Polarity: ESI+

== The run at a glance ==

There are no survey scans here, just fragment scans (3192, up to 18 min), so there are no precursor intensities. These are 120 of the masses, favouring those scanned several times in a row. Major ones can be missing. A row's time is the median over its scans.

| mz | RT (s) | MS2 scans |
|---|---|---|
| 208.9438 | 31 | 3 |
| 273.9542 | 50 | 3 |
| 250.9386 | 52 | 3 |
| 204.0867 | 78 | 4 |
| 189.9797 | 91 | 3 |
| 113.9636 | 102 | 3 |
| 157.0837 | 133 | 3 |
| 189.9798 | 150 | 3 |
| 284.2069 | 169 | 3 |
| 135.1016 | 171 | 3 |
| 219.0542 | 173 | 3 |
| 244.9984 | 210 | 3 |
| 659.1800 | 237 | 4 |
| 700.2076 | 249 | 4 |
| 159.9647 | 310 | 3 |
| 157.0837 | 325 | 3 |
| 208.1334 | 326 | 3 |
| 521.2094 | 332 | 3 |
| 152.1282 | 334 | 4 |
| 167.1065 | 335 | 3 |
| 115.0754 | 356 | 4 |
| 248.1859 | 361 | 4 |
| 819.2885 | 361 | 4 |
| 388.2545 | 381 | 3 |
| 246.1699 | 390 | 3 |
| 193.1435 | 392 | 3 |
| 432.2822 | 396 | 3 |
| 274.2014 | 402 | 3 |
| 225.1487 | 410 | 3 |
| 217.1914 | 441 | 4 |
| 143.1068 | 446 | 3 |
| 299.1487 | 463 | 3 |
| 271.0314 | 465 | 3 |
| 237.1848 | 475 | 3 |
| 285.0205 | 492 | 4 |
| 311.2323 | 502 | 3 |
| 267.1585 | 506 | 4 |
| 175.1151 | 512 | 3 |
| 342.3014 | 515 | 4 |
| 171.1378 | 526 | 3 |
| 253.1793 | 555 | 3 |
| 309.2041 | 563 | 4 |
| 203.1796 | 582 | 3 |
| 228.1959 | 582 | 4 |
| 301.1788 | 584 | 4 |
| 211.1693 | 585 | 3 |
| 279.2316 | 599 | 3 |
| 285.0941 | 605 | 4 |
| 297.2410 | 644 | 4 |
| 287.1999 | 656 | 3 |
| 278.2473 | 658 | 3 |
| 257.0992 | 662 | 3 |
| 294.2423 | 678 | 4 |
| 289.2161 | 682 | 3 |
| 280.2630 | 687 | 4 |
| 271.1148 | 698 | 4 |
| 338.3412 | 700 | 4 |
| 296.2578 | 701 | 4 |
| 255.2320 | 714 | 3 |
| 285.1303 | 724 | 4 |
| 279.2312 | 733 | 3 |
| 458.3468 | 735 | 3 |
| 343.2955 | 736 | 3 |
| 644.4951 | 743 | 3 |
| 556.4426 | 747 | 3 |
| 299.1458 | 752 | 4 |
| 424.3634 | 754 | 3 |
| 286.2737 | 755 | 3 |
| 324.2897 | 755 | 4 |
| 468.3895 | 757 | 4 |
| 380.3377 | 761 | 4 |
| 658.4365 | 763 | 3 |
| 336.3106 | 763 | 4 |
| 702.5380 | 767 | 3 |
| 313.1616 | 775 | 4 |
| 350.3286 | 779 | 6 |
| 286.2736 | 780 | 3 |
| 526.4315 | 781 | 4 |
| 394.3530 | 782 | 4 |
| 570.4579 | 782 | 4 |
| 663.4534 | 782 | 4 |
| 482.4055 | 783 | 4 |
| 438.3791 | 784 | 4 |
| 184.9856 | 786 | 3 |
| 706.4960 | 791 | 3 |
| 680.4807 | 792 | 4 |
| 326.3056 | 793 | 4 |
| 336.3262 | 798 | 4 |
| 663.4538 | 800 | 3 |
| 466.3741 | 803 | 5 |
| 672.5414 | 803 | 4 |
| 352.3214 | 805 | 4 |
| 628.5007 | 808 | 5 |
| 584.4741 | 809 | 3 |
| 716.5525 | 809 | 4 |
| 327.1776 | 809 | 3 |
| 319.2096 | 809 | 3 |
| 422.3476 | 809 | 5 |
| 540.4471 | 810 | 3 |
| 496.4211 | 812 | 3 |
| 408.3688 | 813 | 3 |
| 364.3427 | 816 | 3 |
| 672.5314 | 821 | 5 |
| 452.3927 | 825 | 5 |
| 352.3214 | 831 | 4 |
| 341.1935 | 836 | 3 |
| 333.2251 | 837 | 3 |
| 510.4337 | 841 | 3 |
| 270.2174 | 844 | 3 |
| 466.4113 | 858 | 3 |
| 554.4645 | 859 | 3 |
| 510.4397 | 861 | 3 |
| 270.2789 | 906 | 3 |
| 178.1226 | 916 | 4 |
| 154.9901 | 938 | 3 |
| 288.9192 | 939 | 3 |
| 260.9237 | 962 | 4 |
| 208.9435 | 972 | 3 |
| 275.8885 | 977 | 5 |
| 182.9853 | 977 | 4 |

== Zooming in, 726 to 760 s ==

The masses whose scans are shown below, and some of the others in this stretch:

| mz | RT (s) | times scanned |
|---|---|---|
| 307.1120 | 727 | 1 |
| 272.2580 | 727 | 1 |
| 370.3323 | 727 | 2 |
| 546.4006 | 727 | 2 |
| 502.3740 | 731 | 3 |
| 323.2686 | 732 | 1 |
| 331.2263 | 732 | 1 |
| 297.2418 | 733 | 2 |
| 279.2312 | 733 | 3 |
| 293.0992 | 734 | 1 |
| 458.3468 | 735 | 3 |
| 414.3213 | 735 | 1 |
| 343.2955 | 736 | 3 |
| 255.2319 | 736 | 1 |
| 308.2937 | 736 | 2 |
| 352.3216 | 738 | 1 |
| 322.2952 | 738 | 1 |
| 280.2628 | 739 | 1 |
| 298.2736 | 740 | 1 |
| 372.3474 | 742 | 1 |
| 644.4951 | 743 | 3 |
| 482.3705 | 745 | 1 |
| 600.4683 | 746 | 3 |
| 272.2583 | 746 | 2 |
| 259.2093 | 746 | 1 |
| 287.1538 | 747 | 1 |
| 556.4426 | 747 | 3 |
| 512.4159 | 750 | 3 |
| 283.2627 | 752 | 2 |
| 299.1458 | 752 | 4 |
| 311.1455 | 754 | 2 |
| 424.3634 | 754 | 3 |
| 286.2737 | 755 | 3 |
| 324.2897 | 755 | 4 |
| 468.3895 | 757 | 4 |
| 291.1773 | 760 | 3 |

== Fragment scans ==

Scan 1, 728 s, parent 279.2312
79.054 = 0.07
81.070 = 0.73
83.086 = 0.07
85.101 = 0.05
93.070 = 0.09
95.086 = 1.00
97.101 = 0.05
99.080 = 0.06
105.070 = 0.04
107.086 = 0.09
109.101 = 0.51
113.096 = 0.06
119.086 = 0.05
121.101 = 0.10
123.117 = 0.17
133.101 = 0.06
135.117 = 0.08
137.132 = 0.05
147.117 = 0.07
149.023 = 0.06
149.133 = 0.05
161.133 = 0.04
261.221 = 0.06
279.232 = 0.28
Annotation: [M+H]+ of C18H30O2. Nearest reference: FA 18:3; the fit is partial. Double-bond position and branching are not determined. Class: fatty acid.

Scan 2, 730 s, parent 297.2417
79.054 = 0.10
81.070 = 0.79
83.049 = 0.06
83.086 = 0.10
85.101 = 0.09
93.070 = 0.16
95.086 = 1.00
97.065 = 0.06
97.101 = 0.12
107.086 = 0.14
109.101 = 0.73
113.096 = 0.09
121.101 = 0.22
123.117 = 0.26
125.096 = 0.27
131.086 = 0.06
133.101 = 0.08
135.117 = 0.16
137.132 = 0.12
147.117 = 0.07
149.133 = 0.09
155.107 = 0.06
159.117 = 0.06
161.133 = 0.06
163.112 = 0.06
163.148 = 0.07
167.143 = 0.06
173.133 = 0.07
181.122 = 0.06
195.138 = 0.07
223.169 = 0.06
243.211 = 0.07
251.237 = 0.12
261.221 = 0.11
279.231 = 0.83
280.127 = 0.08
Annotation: Ion formula C18H33O3+; adduct and structure open. Estimated probability 1.00.

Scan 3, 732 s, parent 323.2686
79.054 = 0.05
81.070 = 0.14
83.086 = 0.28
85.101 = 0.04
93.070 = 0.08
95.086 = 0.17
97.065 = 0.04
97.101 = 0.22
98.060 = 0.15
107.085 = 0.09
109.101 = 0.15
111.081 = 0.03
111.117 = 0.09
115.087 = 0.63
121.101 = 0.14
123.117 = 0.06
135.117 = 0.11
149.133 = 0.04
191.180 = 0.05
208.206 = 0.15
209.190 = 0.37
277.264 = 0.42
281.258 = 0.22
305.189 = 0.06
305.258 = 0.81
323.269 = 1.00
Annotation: Formula C19H34N2O2 ([M+H]+), rings plus double bonds: 4. No structure assigned.

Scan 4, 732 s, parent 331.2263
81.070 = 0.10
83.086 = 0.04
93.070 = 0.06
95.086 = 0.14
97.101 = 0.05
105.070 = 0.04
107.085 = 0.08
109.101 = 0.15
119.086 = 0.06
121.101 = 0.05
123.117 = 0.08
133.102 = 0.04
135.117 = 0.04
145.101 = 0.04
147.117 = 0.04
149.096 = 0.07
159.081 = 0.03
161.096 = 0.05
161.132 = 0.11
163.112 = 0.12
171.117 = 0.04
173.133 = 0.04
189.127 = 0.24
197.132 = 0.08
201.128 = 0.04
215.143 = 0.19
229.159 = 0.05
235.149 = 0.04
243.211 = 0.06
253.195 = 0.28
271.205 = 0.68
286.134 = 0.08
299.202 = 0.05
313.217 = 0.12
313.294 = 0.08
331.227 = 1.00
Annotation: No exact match. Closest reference: 7-hydroxy-1,4a-dimethyl-9-oxo-7-propan-2-yl-2,3,4,4b,5,6,10,10a-octahydrophenanthrene-1-carboxylic acid, CC(C)C1(O)C=C2C(=O)CC3C(C)(C(=O)O)CCCC3(C)C2CC1 ([M+H-H2O]+ 317.2111), shifted by +14.0157 (+CH2). 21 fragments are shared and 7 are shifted. That gives C21H31O3+. Treat the relationship as a lead only.

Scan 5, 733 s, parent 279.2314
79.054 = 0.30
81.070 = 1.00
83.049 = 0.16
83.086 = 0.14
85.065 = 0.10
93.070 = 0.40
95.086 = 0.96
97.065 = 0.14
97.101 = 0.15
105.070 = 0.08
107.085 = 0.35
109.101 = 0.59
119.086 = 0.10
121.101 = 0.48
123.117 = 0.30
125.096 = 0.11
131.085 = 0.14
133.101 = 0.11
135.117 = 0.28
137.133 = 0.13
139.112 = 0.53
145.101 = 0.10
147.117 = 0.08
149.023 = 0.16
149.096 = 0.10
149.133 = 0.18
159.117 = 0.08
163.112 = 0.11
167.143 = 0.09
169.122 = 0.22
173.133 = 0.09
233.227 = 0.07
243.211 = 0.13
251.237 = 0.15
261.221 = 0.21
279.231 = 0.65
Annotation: Ion formula C18H31O2+; adduct and structure open. Estimated probability 1.00. Class: Fatty Acyls.

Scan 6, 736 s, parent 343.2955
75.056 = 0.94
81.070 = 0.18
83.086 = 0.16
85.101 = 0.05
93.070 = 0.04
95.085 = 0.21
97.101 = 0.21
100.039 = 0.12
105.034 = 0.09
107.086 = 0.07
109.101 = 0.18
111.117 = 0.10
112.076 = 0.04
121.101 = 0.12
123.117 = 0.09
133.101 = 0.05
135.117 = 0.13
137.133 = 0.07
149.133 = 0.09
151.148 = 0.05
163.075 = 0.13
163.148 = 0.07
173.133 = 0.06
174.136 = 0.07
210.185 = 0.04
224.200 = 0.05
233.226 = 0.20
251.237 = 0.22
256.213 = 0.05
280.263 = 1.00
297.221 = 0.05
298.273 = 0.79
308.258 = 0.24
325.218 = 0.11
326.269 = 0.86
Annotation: Ion formula C19H39N2O3+; adduct and structure open. Estimated probability 0.99.

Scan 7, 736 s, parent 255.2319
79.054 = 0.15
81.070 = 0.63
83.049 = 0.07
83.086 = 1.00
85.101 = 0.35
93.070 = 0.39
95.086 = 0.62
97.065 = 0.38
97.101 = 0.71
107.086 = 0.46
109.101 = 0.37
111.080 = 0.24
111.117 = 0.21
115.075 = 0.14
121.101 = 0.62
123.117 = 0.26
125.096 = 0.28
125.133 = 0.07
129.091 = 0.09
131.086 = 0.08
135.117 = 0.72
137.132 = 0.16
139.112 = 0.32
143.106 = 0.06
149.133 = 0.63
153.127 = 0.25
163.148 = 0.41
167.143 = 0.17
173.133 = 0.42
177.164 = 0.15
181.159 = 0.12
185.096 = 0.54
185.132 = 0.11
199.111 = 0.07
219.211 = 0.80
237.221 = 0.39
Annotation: Ion formula C16H31O2+; adduct and structure open. Estimated probability 1.00. Class: Fatty Acyls.

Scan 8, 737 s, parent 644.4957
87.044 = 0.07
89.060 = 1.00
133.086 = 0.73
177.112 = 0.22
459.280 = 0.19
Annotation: Level 3: related to the [M+NH4]+ ion of Polidocanol, CCCCCCCCCCCCOCCOCCOCCOCCOCCOCCOCCOCCOCCO, with +C2H4O (+44.0262 Da). (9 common, 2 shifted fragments) Formula C32H66O11, [M+NH4]+. Treat the relationship as a lead only.

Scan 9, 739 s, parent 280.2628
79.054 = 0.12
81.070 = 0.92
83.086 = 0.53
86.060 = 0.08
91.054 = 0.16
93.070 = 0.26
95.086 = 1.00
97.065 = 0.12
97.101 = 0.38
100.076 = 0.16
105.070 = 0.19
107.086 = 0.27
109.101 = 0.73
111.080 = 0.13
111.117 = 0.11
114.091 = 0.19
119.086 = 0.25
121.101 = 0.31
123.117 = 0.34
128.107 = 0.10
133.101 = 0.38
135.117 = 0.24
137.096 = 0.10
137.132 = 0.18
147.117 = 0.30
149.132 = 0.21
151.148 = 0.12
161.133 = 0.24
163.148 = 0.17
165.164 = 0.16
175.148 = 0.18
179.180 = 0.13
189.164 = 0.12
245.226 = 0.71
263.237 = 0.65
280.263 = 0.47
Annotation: Ion formula C18H34NO+; adduct and structure open. Estimated probability 0.99. Class: Fatty Acyls.

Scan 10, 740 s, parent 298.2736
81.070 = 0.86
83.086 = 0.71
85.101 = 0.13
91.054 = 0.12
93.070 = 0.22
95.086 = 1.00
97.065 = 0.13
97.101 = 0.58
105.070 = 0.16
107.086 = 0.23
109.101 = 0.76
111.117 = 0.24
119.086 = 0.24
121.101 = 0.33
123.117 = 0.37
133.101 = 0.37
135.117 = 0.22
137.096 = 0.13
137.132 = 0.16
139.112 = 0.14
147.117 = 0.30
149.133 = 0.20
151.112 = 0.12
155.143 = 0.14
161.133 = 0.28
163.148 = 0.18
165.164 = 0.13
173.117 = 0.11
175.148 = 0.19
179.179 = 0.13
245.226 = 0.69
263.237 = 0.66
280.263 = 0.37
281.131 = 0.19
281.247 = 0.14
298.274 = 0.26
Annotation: Ion formula C18H36NO2+; adduct and structure open. Estimated probability 1.00. Class: Fatty Acyls.

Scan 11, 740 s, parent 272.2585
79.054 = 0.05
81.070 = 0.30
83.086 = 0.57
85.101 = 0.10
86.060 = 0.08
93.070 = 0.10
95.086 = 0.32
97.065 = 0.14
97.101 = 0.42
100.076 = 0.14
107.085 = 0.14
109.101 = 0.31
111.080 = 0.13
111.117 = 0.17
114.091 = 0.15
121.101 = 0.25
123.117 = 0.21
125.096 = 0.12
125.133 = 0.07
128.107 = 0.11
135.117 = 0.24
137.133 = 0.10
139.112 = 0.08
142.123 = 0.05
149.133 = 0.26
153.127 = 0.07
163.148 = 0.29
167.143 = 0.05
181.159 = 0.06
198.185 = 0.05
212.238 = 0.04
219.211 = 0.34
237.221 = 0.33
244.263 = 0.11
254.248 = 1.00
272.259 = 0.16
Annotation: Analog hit: 16-hydroxypalmitic acid | O=C(O)CCCCCCCCCCCCCCCO | [M+H]+ | delta -0.9840 | +HN -O. (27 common, 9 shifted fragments) That gives C16H33NO2 ([M+H]+). Most simply O replaced by NH (such as acid to amide), position undetermined. The scaffold is a hypothesis.

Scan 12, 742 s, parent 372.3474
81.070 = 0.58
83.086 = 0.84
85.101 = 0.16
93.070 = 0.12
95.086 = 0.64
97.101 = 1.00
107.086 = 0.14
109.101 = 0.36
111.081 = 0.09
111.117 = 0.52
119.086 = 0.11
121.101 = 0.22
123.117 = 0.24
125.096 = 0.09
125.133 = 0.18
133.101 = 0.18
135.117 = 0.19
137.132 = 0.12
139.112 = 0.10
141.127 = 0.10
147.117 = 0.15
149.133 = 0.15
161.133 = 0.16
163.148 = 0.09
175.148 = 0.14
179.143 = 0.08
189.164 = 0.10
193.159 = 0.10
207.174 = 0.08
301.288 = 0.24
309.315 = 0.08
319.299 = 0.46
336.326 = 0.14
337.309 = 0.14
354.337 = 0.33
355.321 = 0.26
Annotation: Ion formula C22H46NO3+; adduct and structure open. Estimated probability 1.00.

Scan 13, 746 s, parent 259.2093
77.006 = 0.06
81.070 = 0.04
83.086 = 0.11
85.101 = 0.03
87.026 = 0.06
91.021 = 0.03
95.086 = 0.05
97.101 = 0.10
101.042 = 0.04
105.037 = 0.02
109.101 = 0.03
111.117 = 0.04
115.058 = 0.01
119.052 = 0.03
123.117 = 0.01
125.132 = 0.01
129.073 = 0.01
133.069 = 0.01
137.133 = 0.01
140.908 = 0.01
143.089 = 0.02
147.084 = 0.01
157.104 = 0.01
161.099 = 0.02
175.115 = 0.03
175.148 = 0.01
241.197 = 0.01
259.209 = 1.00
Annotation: C15H31OS+; most likely C15H30OS as [M+H]+. No structure assigned. Estimated probability 0.92.

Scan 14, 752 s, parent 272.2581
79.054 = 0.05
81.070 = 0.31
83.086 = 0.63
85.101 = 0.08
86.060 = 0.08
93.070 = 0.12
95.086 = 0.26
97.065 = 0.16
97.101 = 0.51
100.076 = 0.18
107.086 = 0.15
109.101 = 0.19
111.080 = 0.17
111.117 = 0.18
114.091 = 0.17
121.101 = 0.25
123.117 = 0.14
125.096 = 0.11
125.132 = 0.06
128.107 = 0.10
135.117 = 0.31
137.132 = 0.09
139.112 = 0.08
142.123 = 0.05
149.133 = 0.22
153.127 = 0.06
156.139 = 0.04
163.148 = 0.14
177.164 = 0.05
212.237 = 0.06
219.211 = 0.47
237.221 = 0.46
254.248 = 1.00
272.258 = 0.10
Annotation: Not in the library, but it fragments like 16-hydroxypalmitic acid (O=C(O)CCCCCCCCCCCCCCCO) offset by -0.9840 = +HN -O. 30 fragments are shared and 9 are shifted. Formula C16H33NO2, [M+H]+. Likely change: O replaced by NH (such as acid to amide). The link is tentative.

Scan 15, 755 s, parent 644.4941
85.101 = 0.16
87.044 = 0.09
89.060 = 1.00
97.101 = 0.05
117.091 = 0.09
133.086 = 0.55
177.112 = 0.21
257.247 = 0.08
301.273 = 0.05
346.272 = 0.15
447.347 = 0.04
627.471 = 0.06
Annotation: [M+NH4]+ of C32H66O11; a weak lead is CCCCCCCCCCCCOCCOCCOCCOCCOCCOCCOCCOCCOCCOCCO or something close to it. Estimated probability 0.67. Class: Organooxygen compounds.

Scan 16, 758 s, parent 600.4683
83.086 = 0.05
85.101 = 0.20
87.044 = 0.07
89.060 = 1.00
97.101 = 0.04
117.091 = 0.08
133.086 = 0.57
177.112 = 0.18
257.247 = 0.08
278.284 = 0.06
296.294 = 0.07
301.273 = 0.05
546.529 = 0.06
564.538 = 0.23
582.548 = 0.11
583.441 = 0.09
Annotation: C30H66NO10+; most likely C30H62O10 as [M+NH4]+. No structure assigned. Estimated probability 0.95. Class: Organooxygen compounds.
Ranked candidates for C30H62O10 [M+NH4]+:
  CCCCCCCCCCOCC(C)OCC(C)OCCOCCOCCOCCOCCOCCOCCO, p=0.51
  Polidocanol, CCCCCCCCCCCCOCCOCCOCCOCCOCCOCCOCCOCCOCCO, p=0.03
  none of these, p=0.46

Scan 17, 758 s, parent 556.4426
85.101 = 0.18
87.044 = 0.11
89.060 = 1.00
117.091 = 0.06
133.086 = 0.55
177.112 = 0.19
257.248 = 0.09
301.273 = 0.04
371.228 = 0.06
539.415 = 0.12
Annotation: [M+NH4]+ of C28H58O9; a weak lead is Octaethylene glycol monododecyl ether, CCCCCCCCCCCCOCCOCCOCCOCCOCCOCCOCCOCCO or something close to it. Estimated probability 0.58. Class: Organooxygen compounds.

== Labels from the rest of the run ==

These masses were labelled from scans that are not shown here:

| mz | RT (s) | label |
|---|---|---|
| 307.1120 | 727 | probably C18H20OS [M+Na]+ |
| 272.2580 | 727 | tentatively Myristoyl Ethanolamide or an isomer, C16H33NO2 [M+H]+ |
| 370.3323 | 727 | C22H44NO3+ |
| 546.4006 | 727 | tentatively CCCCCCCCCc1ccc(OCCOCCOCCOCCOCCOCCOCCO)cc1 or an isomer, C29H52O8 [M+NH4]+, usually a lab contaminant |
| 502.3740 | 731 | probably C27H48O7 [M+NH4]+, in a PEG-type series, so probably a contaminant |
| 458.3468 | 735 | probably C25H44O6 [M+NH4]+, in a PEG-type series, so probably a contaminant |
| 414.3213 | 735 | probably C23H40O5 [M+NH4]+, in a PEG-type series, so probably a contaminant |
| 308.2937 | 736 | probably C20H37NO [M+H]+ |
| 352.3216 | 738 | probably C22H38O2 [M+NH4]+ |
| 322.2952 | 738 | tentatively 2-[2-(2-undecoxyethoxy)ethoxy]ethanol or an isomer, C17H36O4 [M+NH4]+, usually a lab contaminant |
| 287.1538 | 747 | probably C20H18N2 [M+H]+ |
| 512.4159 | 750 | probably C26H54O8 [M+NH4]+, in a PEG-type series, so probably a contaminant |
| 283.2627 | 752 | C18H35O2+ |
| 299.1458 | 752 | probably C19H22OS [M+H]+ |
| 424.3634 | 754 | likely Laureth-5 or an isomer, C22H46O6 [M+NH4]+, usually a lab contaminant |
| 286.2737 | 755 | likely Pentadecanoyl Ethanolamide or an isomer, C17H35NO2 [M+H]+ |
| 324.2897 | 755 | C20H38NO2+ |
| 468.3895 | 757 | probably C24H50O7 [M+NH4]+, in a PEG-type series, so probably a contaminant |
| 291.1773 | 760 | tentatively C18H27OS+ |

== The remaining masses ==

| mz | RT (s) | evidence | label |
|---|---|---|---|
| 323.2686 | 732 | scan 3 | probably C19H34N2O2 [M+H]+ |
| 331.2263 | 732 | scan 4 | C21H31O3+ |
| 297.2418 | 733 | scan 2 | C18H33O3+ |
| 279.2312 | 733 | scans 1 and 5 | tentatively FA 18:3 or an isomer, C18H30O2 [M+H]+ |
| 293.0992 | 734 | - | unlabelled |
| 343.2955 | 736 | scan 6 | C19H39N2O3+ |
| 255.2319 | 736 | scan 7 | C16H31O2+ |
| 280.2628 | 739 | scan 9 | C18H34NO+ |
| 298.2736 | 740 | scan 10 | C18H36NO2+ |
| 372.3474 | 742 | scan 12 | C22H46NO3+ |
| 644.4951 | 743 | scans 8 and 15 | tentatively CCCCCCCCCCCCOCCOCCOCCOCCOCCOCCOCCOCCOCCOCCO or an isomer, C32H66O11 [M+NH4]+, usually a lab contaminant |
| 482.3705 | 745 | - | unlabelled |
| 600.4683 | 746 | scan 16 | probably C30H62O10 [M+NH4]+, in a PEG-type series, so probably a contaminant |
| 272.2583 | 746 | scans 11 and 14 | probably C16H33NO2 [M+H]+ |
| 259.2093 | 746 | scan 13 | probably C15H30OS [M+H]+ |
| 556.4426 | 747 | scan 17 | tentatively Octaethylene glycol monododecyl ether or an isomer, C28H58O9 [M+NH4]+, usually a lab contaminant |
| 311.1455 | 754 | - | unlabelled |